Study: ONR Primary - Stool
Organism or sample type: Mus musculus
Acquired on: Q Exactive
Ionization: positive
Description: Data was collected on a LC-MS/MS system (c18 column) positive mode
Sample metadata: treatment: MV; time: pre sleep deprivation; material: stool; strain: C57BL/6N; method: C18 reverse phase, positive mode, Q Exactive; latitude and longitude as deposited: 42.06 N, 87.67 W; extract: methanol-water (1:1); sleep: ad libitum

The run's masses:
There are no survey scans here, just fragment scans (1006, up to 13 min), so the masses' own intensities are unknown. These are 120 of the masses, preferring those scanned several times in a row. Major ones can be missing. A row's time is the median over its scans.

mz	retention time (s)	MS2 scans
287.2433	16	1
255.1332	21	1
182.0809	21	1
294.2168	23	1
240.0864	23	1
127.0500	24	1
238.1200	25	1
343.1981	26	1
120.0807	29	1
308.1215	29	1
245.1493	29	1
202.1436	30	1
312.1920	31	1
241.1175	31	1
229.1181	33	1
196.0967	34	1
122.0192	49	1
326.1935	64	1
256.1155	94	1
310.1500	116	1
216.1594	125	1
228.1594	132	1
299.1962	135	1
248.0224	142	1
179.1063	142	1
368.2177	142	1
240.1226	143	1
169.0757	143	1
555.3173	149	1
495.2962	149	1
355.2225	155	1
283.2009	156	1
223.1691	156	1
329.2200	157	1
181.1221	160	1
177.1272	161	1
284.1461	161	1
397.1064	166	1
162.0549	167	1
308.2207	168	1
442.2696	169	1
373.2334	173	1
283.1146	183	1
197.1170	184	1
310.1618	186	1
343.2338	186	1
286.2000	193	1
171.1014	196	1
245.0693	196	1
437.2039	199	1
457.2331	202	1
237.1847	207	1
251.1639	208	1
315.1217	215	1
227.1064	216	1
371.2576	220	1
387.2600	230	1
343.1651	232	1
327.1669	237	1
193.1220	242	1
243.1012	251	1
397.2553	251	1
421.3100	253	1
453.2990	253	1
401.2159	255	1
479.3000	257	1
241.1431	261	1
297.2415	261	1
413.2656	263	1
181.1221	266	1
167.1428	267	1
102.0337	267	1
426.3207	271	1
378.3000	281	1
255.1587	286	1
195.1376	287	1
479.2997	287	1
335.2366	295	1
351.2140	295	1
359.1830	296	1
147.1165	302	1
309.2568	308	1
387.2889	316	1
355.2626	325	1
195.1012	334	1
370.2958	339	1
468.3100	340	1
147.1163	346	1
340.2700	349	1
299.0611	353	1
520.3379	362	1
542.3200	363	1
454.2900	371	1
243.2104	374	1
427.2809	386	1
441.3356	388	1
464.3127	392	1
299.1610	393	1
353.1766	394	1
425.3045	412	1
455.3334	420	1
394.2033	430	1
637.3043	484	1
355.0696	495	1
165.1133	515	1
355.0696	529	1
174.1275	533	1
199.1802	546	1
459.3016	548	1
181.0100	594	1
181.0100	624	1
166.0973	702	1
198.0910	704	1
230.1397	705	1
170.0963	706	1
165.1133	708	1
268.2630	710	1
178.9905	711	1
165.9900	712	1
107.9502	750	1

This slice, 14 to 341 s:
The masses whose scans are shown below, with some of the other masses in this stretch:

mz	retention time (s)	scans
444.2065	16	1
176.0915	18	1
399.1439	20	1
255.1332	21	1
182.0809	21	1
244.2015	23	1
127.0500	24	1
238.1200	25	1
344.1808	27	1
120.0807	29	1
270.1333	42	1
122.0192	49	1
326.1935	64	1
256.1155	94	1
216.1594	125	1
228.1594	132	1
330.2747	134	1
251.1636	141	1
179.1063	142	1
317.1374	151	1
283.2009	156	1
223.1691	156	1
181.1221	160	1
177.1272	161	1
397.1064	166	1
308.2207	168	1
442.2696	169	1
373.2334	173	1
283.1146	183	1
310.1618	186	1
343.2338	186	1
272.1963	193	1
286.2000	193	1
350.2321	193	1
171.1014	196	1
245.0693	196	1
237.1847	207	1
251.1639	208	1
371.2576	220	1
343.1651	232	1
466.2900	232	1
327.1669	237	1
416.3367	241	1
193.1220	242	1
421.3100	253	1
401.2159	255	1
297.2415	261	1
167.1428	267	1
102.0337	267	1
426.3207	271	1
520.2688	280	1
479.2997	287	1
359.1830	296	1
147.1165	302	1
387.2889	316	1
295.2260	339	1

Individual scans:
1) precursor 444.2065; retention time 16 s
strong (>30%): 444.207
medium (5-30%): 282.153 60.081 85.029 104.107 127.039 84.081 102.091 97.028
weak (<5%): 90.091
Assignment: Composition C17H34NO12+; not identified further. Estimated probability 0.95.
Peak formulas, by exact mass: m/z 444.207 C17H34NO12+ (precursor); m/z 282.153 C11H24NO7+; m/z 127.039 C6H7O3+; m/z 104.107 C5H14NO+; m/z 102.091 C5H12NO+; m/z 97.028 C5H5O2+; m/z 90.091 C4H12NO+; m/z 85.029 C4H5O2+; m/z 84.081 C5H10N+; m/z 60.081 C3H10N+

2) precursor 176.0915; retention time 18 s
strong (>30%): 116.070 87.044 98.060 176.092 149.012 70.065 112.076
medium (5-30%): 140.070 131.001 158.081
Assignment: Ion C7H14NO4+, likely [M+H]+ of C7H13NO4; structure open. Estimated probability 0.99.
Peak formulas, by exact mass: m/z 176.092 C7H14NO4+ (precursor); m/z 158.081 C7H12NO3+ (loss of H2O); m/z 140.070 C7H10NO2+ (loss of 2 H2O); m/z 116.070 C5H10NO2+ (loss of C2H4O2); m/z 112.076 C6H10NO+ (loss of CH2O2 + H2O); m/z 98.060 C5H8NO+ (loss of C2H6O3); m/z 87.044 C4H7O2+ (loss of C3H7NO2); m/z 70.065 C4H8N+
Structure candidates for C7H13NO4 [M+H]+, most likely first: Spermidic acid, O=C(O)CCCNCCC(=O)O 0.41; CC(CC(=O)O)NC(C)C(=O)O 0.03; none of these 0.56

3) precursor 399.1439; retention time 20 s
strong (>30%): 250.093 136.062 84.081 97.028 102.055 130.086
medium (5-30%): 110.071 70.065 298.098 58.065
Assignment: [M]+ of C15H23N6O5S: S-adenosyl-L-methionine, C[S+](CCC(N)C(=O)O)CC1OC(n2cnc3c(N)ncnc32)C(O)C1O, or an isomer much like it. Estimated probability 0.96.
Peak formulas, by exact mass: m/z 250.093 C10H12N5O3+; m/z 136.062 C5H6N5+; m/z 130.086 C6H12NO2+; m/z 110.071 C5H8N3+; m/z 102.055 C4H8NO2+; m/z 97.028 C5H5O2+; m/z 84.081 C5H10N+; m/z 70.065 C4H8N+; m/z 58.065 C3H8N+
Structure candidates, most likely first: S-adenosyl-L-methionine, C[S+](CCC(N)C(=O)O)CC1OC(n2cnc3c(N)ncnc32)C(O)C1O as [M]+ 0.43; CC(C(N)C(=O)[O-])[S+](C)CC1OC(n2cnc3c(N)ncnc32)C(O)C1O as [M]+ 0.04; none of these 0.53

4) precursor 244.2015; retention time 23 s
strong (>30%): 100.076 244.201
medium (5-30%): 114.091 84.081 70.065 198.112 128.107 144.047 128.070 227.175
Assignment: Ion C12H26N3O2+, likely [M+H]+ of C12H25N3O2; structure open. Estimated probability 0.70.
Peak formulas, by exact mass: m/z 244.201 C12H26N3O2+ (precursor); m/z 227.175 C12H23N2O2+ (loss of NH3); m/z 128.107 C7H14NO+; m/z 128.070 C6H10NO2+; m/z 114.091 C6H12NO+; m/z 100.076 C5H10NO+; m/z 84.081 C5H10N+; m/z 70.065 C4H8N+

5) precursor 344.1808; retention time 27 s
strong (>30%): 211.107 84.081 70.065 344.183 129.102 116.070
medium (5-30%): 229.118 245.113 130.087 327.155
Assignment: Ion C15H26N3O6+, likely [M+H]+ of C15H25N3O6; structure open. Estimated probability 0.72.
Peak formulas, by exact mass: m/z 344.183 C15H26N3O6+ (precursor); m/z 327.155 C15H23N2O6+ (loss of NH3); m/z 245.113 C10H17N2O5+ (loss of C5H9NO); m/z 229.118 C10H17N2O4+; m/z 211.107 C10H15N2O3+; m/z 130.087 C6H12NO2+; m/z 129.102 C6H13N2O+; m/z 116.070 C5H10NO2+; m/z 84.081 C5H10N+; m/z 70.065 C4H8N+

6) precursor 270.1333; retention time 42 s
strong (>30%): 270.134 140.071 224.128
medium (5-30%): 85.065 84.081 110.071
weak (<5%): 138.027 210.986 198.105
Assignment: Tentative composition C13H20NO5+. Estimated probability 0.82.
Peak formulas, by exact mass: m/z 270.134 C13H20NO5+ (precursor); m/z 224.128 C12H18NO3+ (loss of CH2O2); m/z 140.071 C7H10NO2+; m/z 85.065 C5H9O+; m/z 84.081 C5H10N+

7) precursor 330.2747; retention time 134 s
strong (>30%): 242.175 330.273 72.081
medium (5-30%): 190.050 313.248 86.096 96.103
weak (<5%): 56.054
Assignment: Ion C17H36N3O3+, likely [M+H]+ of C17H35N3O3; structure open. Estimated probability 0.95.
Peak formulas, by exact mass: m/z 330.273 C17H36N3O3+ (precursor); m/z 313.248 C17H33N2O3+ (loss of NH3); m/z 242.175 C13H24NO3+ (loss of C4H12N2); m/z 86.096 C5H12N+; m/z 72.081 C4H10N+
Structure candidates for C17H35N3O3 [M+H]+, most likely first: NCCCCNCCCNC(=O)CCCCCCCCC(=O)O (in silico) 0.14; NCCCNCCCCNC(=O)CCCCCCCCC(=O)O (in silico) 0.07; none of these 0.79

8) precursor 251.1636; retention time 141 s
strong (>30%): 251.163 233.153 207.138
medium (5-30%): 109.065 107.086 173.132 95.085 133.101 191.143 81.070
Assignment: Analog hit: artemisinin | CC1CCC2C(C)C(=O)OC3OC4(C)CCC1C32OO4 | [M+H-H2O]+ | delta -13.9793 | +H2 -O. That gives C15H23O3+. The scaffold is a hypothesis.
Peak formulas, by exact mass: m/z 251.163 C15H23O3+ (precursor); m/z 233.153 C15H21O2+ (loss of H2O); m/z 191.143 C13H19O+ (loss of C2H4O2); m/z 173.132 C13H17+ (loss of C2H6O3); m/z 133.101 C10H13+; m/z 109.065 C7H9O+; m/z 107.086 C8H11+; m/z 95.085 C7H11+; m/z 81.070 C6H9+

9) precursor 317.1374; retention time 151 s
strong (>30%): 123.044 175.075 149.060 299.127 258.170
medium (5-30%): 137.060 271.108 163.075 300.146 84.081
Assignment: Composition C18H21O5+; not identified further. Estimated probability 1.00.
Peak formulas, by exact mass: m/z 299.127 C18H19O4+ (loss of H2O); m/z 175.075 C11H11O2+; m/z 163.075 C10H11O2+; m/z 149.060 C9H9O2+; m/z 137.060 C8H9O2+; m/z 123.044 C7H7O2+

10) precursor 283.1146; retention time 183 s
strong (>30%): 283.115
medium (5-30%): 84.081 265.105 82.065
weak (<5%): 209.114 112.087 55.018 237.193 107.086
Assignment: C10H15N6O4+ fits the precursor's mass; [M+H]+ of C10H14N6O4. Structure not assigned.
Peak formulas, by exact mass: m/z 283.115 C10H15N6O4+ (precursor); m/z 265.105 C10H13N6O3+ (loss of H2O); m/z 209.114 C8H13N6O+ (loss of C2H2O3); m/z 112.087 C5H10N3+; m/z 84.081 C5H10N+; m/z 82.065 C5H8N+; m/z 55.018 C3H3O+

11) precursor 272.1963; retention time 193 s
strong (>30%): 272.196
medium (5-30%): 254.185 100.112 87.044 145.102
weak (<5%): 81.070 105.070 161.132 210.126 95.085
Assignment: Tentative composition C13H26N3O3+. Estimated probability 0.82.
Peak formulas, by exact mass: m/z 272.196 C13H26N3O3+ (precursor); m/z 254.185 C13H24N3O2+ (loss of H2O); m/z 161.132 C12H17+; m/z 145.102 C11H13+; m/z 105.070 C8H9+; m/z 100.112 C6H14N+; m/z 95.085 C7H11+; m/z 87.044 C4H7O2+; m/z 81.070 C6H9+

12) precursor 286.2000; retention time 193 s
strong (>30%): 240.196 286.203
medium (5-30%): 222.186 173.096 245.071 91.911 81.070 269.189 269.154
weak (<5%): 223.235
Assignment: Composition C15H28NO4+; not identified further. Estimated probability 1.00. Likely class: Carboxylic acids and derivatives.
Peak formulas, by exact mass: m/z 286.203 C15H28NO4+ (precursor); m/z 240.196 C14H26NO2+ (loss of CH2O2); m/z 222.186 C14H24NO+ (loss of CH2O2 + H2O); m/z 173.096 C12H13O+; m/z 81.070 C6H9+

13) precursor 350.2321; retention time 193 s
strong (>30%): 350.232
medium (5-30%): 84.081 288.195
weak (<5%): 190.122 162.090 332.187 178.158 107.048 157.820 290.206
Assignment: Composition C20H32NO4+; not identified further. Estimated probability 0.95.
Peak formulas, by exact mass: m/z 350.232 C20H32NO4+ (precursor); m/z 288.195 C18H26NO2+ (loss of C2H6O2); m/z 190.122 C12H16NO+; m/z 162.090 C10H12NO+; m/z 84.081 C5H10N+

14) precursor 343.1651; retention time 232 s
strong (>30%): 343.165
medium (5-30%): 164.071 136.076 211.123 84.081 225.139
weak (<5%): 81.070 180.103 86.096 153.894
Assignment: Tentative composition C19H23N2O4+. May be an in-source fragment. Estimated probability 0.76.
Peak formulas, by exact mass: m/z 343.165 C19H23N2O4+ (precursor); m/z 225.139 C15H17N2+; m/z 211.123 C14H15N2+; m/z 180.103 C10H14NO2+; m/z 164.071 C9H10NO2+; m/z 136.076 C8H10NO+; m/z 86.096 C5H12N+; m/z 84.081 C5H10N+; m/z 81.070 C6H9+

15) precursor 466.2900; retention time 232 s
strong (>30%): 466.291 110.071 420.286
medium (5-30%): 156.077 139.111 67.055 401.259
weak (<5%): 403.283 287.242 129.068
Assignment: Formula C24H39N3O6 ([M+H]+), rings plus double bonds: 7. No structure assigned.
Peak formulas, by exact mass: m/z 466.291 C24H40N3O6+ (precursor); m/z 420.286 C23H38N3O4+ (loss of CH2O2); m/z 403.283 C23H37N3O3+•; m/z 156.077 C6H10N3O2+; m/z 139.111 C9H15O+; m/z 110.071 C5H8N3+; m/z 67.055 C5H7+

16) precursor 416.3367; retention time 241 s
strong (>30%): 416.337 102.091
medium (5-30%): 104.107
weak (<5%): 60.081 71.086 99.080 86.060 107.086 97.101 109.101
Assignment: Tentative composition C23H46NO5+. Estimated probability 0.85.
Peak formulas, by exact mass: m/z 416.337 C23H46NO5+ (precursor); m/z 109.101 C8H13+; m/z 107.086 C8H11+; m/z 104.107 C5H14NO+; m/z 102.091 C5H12NO+; m/z 99.080 C6H11O+; m/z 97.101 C7H13+; m/z 86.060 C4H8NO+; m/z 71.086 C5H11+; m/z 60.081 C3H10N+

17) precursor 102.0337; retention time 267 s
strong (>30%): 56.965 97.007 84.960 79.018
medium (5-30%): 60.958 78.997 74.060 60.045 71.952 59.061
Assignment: Unassigned.

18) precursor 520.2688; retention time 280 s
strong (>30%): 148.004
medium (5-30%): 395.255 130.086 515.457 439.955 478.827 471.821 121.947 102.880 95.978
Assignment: Tentative composition C26H43NNaO6S+. Estimated probability 0.84.
Peak formulas, by exact mass: m/z 395.255 C24H36NaO3+; m/z 130.086 C6H12NO2+

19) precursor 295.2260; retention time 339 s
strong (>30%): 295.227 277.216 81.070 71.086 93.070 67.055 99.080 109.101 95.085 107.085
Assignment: Ion C18H31O3+, likely [M+H]+ of C18H30O3; structure open. Estimated probability 0.96. Likely class: Fatty Acyls.
Peak formulas, by exact mass: m/z 295.227 C18H31O3+ (precursor); m/z 277.216 C18H29O2+ (loss of H2O); m/z 109.101 C8H13+; m/z 107.085 C8H11+; m/z 99.080 C6H11O+; m/z 95.085 C7H11+; m/z 93.070 C7H9+; m/z 81.070 C6H9+; m/z 71.086 C5H11+; m/z 67.055 C5H7+

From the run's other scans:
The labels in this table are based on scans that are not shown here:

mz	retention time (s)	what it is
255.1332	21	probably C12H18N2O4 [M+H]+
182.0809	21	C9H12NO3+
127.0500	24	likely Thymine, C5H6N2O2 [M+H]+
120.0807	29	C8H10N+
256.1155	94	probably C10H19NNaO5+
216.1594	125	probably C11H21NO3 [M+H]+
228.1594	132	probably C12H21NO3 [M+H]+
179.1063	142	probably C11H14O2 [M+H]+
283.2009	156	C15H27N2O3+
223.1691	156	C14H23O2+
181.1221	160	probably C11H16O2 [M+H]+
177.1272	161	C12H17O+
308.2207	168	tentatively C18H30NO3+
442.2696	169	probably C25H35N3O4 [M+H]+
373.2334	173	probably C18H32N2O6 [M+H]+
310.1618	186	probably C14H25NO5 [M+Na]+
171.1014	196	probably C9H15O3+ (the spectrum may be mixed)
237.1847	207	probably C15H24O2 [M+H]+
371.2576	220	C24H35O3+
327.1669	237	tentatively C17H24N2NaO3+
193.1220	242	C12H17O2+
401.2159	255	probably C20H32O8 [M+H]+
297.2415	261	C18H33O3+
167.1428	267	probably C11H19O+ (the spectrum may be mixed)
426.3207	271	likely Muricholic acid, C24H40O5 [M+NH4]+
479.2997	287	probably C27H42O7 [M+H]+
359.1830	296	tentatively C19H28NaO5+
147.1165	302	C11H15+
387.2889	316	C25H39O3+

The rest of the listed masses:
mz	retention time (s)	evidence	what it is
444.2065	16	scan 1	C17H34NO12+
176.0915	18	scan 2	probably C7H13NO4 [M+H]+
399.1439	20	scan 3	S-adenosyl-L-methionine or an isomer, C15H23N6O5S [M]+
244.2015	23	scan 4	probably C12H25N3O2 [M+H]+
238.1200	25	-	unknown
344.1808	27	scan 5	probably C15H25N3O6 [M+H]+
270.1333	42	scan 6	tentatively C13H20NO5+
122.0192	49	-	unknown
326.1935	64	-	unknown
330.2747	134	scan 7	probably C17H35N3O3 [M+H]+
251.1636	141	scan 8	C15H23O3+
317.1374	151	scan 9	C18H21O5+
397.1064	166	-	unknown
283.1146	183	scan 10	probably C10H14N6O4 [M+H]+
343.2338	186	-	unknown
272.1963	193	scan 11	tentatively C13H26N3O3+
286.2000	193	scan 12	C15H28NO4+
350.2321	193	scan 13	C20H32NO4+
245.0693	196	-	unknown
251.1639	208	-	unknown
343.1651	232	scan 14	tentatively C19H23N2O4+
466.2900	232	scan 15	probably C24H39N3O6 [M+H]+
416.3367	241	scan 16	tentatively C23H46NO5+
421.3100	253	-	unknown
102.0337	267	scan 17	unknown
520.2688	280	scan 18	tentatively C26H43NNaO6S+
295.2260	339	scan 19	probably C18H30O3 [M+H]+